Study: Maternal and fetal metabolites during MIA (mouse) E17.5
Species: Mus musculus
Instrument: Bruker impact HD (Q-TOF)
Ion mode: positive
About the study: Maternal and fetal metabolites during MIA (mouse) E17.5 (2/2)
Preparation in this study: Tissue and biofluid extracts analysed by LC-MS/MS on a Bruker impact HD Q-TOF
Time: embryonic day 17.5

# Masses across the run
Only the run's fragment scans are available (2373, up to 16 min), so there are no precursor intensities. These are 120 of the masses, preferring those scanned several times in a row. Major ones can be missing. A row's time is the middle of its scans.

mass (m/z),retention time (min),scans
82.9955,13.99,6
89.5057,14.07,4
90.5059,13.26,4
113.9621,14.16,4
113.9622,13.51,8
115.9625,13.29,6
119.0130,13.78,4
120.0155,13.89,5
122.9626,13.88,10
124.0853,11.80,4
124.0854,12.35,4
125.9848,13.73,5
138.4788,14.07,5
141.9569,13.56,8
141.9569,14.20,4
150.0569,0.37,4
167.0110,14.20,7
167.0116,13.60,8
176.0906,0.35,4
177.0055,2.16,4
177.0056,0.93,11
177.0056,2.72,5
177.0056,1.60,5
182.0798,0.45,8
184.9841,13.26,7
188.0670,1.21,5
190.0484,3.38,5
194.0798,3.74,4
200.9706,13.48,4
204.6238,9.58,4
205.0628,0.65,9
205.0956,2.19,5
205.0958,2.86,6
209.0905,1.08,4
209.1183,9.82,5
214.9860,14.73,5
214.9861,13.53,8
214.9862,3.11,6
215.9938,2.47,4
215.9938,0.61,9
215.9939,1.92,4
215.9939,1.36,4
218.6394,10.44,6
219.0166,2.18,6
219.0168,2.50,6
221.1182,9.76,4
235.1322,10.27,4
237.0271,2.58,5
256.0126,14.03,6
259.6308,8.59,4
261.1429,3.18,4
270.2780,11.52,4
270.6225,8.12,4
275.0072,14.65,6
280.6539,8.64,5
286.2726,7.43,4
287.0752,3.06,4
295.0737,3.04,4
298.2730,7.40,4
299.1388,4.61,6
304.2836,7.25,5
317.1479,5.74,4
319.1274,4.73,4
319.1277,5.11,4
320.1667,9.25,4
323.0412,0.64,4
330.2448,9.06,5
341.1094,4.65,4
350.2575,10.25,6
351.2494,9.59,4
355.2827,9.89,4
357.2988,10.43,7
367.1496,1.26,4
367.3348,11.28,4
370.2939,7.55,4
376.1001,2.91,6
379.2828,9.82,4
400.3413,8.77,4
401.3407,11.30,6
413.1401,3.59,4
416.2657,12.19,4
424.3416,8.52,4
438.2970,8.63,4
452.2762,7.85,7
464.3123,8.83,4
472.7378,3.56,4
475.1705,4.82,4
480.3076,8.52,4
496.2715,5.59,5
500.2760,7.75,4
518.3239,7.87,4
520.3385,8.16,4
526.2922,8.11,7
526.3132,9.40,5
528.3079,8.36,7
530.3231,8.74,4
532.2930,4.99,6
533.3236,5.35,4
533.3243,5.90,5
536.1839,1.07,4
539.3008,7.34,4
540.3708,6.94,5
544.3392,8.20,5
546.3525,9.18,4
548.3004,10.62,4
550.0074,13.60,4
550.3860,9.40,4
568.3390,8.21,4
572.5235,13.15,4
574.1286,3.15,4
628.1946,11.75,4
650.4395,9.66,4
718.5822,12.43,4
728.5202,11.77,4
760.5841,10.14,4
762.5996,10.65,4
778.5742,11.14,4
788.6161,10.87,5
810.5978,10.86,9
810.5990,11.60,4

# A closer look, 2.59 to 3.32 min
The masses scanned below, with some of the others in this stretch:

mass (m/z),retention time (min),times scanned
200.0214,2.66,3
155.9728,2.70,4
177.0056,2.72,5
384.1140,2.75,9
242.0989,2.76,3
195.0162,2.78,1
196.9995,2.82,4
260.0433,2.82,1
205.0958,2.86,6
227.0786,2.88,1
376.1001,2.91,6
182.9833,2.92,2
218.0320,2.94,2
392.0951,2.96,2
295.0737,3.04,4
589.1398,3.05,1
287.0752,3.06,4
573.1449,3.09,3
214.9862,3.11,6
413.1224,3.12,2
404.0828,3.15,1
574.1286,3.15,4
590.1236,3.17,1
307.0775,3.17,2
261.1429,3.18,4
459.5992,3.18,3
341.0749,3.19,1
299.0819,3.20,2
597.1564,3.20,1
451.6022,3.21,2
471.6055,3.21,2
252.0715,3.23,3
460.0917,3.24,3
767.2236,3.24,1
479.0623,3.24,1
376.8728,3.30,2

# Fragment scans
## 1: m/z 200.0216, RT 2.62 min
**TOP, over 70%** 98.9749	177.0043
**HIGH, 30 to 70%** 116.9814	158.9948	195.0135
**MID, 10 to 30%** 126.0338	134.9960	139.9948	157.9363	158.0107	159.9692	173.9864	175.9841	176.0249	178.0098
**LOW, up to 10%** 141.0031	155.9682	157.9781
Probably not a sample metabolite as such: calcium adduct ion, CaC6H10NO4+. (p = 0.97)

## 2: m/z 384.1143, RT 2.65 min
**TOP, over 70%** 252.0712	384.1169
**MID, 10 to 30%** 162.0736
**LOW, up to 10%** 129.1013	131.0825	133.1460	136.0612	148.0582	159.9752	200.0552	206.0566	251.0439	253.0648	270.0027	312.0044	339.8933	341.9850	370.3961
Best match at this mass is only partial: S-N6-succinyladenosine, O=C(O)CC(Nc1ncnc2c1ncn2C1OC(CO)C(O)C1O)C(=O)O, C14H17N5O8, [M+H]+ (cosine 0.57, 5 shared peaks). Formula: undetermined. Losses from the precursor: C5H8O4 to 252.0712.

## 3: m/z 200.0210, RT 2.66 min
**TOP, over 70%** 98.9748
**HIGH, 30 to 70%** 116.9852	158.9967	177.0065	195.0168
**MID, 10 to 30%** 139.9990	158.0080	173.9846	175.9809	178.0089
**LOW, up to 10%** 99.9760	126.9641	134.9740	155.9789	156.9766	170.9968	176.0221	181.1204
Probably not a sample metabolite as such: calcium adduct ion, CaC6H10NO4+. (p = 0.97)

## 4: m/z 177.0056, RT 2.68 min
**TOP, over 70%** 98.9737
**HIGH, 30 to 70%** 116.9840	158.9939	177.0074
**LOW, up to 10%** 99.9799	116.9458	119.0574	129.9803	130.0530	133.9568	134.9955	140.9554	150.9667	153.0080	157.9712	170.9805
Likely inorganic or metal-containing ion. (p = 0.80)

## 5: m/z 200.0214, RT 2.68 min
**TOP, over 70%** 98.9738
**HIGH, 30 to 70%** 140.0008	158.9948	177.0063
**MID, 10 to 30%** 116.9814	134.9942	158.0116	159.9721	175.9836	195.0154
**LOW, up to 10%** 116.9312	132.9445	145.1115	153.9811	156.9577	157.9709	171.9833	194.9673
Probably not a sample metabolite as such: calcium adduct ion, CaC6H10NO4+. (p = 0.97)

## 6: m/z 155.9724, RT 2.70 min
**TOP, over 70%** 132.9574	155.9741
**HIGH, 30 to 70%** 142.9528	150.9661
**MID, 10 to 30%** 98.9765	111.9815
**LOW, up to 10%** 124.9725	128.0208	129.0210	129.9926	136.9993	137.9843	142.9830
Likely inorganic or metal-containing ion. (p = 0.80)

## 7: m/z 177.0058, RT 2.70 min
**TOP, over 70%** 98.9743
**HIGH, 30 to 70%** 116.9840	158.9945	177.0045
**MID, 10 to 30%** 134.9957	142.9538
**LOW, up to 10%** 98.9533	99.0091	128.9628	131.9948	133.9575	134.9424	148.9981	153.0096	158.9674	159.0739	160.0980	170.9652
Likely inorganic or metal-containing ion. (p = 0.80)

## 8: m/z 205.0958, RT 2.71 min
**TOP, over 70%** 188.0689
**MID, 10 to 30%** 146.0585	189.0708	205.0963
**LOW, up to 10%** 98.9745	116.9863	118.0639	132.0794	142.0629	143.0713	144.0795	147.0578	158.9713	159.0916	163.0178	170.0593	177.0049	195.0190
Neutral formula C11H12N2O2 ([M+H]+); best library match Tryptophan, SMILES NC(Cc1c[nH]c2ccccc12)C(=O)O. The isomer O=C(O)CNCc1c[nH]c2ccccc12 fits about as well.
Fragment ions: m/z 205.0963 C11H13N2O2+ precursor | m/z 188.0689 C11H10NO2+ loss of NH3 | m/z 170.0593 C11H8NO+ loss of H2O + NH3 | m/z 159.0916 C10H11N2+ loss of CH2O2 | m/z 146.0585 C9H8NO+ loss of C2H5NO | m/z 144.0795 C10H10N+ loss of CH3NO2 | m/z 132.0794 C9H10N+ loss of C2H3NO2 | m/z 118.0639 C8H8N+ loss of C3H5NO2

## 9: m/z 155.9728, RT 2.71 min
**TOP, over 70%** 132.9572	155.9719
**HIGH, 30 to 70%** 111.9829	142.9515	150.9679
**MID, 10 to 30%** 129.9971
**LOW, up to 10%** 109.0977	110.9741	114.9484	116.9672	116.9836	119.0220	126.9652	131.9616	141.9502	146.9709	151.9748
Likely inorganic or metal-containing ion. (p = 0.80)

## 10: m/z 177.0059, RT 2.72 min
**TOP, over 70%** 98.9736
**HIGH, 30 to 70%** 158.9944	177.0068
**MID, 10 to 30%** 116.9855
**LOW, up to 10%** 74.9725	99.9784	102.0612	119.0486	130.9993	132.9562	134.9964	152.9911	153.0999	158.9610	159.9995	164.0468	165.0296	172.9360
Likely inorganic or metal-containing ion. (p = 0.80)

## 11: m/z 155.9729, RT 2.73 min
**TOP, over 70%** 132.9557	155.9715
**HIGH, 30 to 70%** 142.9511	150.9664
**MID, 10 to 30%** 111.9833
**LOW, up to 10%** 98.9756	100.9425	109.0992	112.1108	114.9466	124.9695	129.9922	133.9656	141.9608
Likely inorganic or metal-containing ion. (p = 0.80)

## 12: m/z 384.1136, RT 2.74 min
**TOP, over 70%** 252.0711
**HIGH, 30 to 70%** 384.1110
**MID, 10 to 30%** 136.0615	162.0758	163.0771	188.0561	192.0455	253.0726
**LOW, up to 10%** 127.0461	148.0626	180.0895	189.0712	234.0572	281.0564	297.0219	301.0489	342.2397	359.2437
Likely S-N6-succinyladenosine, O=C(O)CC(Nc1ncnc2c1ncn2C1OC(CO)C(O)C1O)C(=O)O (C14H17N5O8, [M+H]+). (p = 0.89).
Candidates for C14H17N5O8 [M+H]+, with the chance of each: S-N6-succinyladenosine, O=C(O)CC(Nc1ncnc2c1ncn2C1OC(CO)C(O)C1O)C(=O)O (89%) | something else (11%)
Fragment ions: m/z 384.1110 C14H18N5O8+ precursor | m/z 252.0711 C9H10N5O4+ | m/z 188.0561 C8H6N5O+ | m/z 136.0615 C5H6N5+ protonated adenine

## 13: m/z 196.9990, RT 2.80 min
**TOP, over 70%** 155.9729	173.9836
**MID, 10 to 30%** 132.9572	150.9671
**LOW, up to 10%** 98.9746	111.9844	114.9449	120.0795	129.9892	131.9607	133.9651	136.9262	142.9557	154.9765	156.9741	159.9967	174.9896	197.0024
Likely inorganic or metal-containing ion. (p = 0.80)

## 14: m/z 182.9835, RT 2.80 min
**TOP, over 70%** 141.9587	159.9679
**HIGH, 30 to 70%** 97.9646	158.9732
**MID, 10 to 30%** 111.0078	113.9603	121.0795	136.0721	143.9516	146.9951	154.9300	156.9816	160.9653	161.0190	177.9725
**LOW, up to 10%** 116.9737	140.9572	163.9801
Likely inorganic or metal-containing ion. (p = 0.80)

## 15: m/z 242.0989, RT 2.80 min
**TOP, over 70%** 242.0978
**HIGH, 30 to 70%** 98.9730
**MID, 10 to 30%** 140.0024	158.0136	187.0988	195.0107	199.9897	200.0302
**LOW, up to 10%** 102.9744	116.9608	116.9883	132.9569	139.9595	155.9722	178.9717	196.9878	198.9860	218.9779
Ion formula C9H17NNaO5+; adduct and structure open. Another ion of the same compound would help confirm this. Some main peaks are unassigned, so the spectrum may be mixed.

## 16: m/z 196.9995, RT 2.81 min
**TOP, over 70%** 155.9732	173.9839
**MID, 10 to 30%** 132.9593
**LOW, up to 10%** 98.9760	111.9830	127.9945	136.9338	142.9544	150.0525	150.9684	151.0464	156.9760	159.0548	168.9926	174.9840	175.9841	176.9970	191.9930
Likely inorganic or metal-containing ion. (p = 0.80)

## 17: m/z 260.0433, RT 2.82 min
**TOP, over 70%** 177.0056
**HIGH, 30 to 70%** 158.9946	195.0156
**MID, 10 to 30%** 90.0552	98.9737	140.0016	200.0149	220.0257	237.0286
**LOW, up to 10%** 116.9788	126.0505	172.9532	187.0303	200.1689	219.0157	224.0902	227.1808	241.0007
Probably not a sample metabolite as such: calcium adduct ion, CaC8H14NO6+. (p = 0.95)

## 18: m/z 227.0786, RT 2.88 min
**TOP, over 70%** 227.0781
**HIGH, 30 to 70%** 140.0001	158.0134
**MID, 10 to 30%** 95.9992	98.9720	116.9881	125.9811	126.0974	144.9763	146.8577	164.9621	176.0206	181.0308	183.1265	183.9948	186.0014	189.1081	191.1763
Comes out with scan 8, and the two masses fit one molecule, C11H12N2O2, as [M+H]+ there and [M+Na]+ here. So this ion is probably C11H12N2NaO2+.

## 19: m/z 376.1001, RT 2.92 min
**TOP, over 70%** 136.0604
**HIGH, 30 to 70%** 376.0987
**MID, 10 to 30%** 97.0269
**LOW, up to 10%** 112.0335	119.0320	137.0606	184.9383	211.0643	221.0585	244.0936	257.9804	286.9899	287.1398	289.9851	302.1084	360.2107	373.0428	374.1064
Ion C12H19N5O7P+, likely [M+H]+ of C12H18N5O7P; structure open. (p = 0.93). Class: Purine nucleotides.
Candidates for C12H18N5O7P [M+H]+, with the chance of each: CCOP(=O)(O)OCC1OC(n2cnc3c(N)ncnc32)C(O)C1O (26%) | something else (74%)
Fragment ions: m/z 376.0987 C12H19N5O7P+ precursor | m/z 119.0320 C4H7O4+ | m/z 97.0269 C5H5O2+

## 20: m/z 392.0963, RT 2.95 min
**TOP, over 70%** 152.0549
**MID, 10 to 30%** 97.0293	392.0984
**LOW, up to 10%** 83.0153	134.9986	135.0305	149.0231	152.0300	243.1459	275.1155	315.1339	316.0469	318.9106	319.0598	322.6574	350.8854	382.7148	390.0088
Ion C12H19N5O8P+, likely [M+H]+ of C12H18N5O8P; structure open. This scan alone may not settle the call. (p = 0.86).
Candidates for C12H18N5O8P [M+H]+, with the chance of each: CCOP(=O)(O)OCC1OC(n2cnc3c(=O)[nH]c(N)nc32)C(O)C1O (in silico) (4%) | CCOP(=O)(O)OC1C(CO)OC(n2cnc3c(=O)[nH]c(N)nc32)C1O (3%) | CCC1(n2cnc3c(=O)[nH]c(N)nc32)OC(CO)C(OP(=O)(O)O)C1O (3%) | something else (90%)
Fragment ions: m/z 149.0231 C8H5O3+

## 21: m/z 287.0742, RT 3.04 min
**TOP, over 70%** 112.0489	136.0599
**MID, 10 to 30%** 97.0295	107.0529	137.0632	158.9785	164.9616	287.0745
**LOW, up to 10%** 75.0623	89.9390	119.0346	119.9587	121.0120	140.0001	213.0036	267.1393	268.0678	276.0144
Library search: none. Formula: undetermined. Small ions: 112.0489 C4H6N3O+.

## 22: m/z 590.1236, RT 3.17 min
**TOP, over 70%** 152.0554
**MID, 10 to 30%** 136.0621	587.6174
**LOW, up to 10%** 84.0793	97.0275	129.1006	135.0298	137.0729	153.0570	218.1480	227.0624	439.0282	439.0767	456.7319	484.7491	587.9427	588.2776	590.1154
Ion C19H25N7O13P+, likely [M+H]+ of C19H24N7O13P; structure open. (p = 0.77). Class: Purine nucleotides.
Candidates for C19H24N7O13P [M+H]+, with the chance of each: N=c1nc(O)c2ncn(C3OC(COP(=O)(O)OC4C(O)C(CO)OC4n4ccc(O)nc4=O)C(O)C3O)c2[nH]1 (14%) | Nc1nc2c(ncn2C2OC(CO)C(OP(=O)(O)OCC3OC(n4ccc(=O)[nH]c4=O)C(O)C3O)C2O)c(=O)[nH]1 (11%) | Nc1nc2c(ncn2C2OC(COP(=O)(O)OC3C(CO)OC(n4ccc(=O)[nH]c4=O)C3O)C(O)C2O)c(=O)[nH]1 (10%) | Nc1nc2c(ncn2C2OC(CO)C(O)C2OP(=O)(O)OC2C(O)C(CO)OC2n2ccc(=O)[nH]c2=O)c(=O)[nH]1 (7%) | Nc1nc2c(ncn2C2OC(COP(=O)(O)OCC3OC(n4ccc(=O)[nH]c4=O)C(O)C3O)C(O)C2O)c(=O)[nH]1 (7%) | something else (51%)
Fragment ions: m/z 590.1154 C19H25N7O13P+ precursor | m/z 218.1480 C9H20N3O3+ | m/z 152.0554 C5H6N5O+ | m/z 129.1006 C6H13N2O+ | m/z 97.0275 C5H5O2+

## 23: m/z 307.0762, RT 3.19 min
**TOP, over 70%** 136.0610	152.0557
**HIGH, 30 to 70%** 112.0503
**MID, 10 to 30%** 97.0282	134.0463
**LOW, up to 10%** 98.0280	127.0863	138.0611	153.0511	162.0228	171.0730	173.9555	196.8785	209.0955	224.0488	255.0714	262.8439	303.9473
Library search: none. Formula: undetermined. Small ions: 127.0863 C6H11N2O+, 97.0282 C5H5O2+.

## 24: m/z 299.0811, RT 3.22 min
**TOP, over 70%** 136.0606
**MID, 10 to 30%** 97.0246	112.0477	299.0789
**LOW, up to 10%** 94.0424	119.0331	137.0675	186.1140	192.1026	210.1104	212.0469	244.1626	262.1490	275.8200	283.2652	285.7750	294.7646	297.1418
Tentative composition C12H11N8S+. (p = 0.53).
Fragment ions: m/z 299.0789 C12H11N8S+ precursor | m/z 136.0606 C5H6N5+ | m/z 119.0331 C5H3N4+

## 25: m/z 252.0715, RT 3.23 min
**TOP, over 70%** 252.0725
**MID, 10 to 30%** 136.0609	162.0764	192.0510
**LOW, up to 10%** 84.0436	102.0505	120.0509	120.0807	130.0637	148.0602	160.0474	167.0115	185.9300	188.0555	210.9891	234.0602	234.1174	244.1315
Ion formula C9H10N5O4+; adduct and structure open. (p = 1.00).
Fragment ions: m/z 252.0725 C9H10N5O4+ precursor | m/z 234.0602 C9H8N5O3+ loss of H2O | m/z 192.0510 C7H6N5O2+ loss of C2H4O2 | m/z 188.0555 C8H6N5O+ loss of CH2O2 + H2O | m/z 162.0764 C7H8N5+ loss of C2H2O4 | m/z 136.0609 C5H6N5+ | m/z 84.0436 C4H6NO+

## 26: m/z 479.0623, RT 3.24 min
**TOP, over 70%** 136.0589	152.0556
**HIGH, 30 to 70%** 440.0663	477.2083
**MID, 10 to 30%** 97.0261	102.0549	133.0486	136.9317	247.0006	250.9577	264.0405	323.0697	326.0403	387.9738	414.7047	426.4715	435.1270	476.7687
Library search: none. Formula: undetermined. Small ions: 102.0549 C4H8NO2+.

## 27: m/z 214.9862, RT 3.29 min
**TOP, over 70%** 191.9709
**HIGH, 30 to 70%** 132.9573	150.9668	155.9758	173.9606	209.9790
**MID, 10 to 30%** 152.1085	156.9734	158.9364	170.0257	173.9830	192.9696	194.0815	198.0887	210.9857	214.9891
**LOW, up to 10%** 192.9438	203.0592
Likely inorganic or metal-containing ion. (p = 0.80)

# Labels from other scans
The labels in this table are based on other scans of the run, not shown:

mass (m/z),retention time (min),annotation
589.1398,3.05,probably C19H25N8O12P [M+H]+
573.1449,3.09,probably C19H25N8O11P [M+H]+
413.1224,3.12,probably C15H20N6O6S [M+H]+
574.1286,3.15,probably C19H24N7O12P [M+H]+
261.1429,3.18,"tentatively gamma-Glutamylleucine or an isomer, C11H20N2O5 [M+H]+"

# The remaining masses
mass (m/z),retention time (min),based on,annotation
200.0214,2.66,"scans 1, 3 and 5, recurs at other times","probably a calcium adduct ion (perhaps background, or a peak's tail)"
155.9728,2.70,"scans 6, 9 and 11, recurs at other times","probably an inorganic or metal-containing ion (perhaps background, or a peak's tail)"
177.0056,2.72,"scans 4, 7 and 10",probably an inorganic or metal-containing ion
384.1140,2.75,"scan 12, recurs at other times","likely S-N6-succinyladenosine, C14H17N5O8 [M+H]+ (perhaps background, or a peak's tail)"
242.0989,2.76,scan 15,probably C9H17NNaO5+ (the spectrum may be mixed)
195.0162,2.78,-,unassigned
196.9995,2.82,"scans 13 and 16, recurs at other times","probably an inorganic or metal-containing ion (perhaps background, or a peak's tail)"
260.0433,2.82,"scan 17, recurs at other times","probably a calcium adduct ion (perhaps background, or a peak's tail)"
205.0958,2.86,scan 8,"putatively Tryptophan or an isomer, C11H12N2O2 [M+H]+"
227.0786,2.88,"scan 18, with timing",probably [M+Na]+ of the molecule that gives 205.0958 (putatively Tryptophan or an isomer)
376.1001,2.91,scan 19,probably C12H18N5O7P [M+H]+
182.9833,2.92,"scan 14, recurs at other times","probably an inorganic or metal-containing ion (perhaps background, or a peak's tail)"
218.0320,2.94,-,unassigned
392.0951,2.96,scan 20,probably C12H18N5O8P [M+H]+
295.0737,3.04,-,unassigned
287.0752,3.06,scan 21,unassigned
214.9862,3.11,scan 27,probably an inorganic or metal-containing ion
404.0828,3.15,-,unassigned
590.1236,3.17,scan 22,probably C19H24N7O13P [M+H]+
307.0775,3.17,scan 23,unassigned
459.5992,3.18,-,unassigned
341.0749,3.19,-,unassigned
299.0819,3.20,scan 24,tentatively C12H11N8S+
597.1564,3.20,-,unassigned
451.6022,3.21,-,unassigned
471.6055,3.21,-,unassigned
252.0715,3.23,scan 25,C9H10N5O4+
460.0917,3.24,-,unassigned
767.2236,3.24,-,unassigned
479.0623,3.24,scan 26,unassigned
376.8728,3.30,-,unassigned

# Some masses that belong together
- At 2.86 min, 2 masses probably come from one molecule, putatively Tryptophan or an isomer (C11H12N2O2): 205.0958 [M+H]+ and 227.0786 [M+Na]+.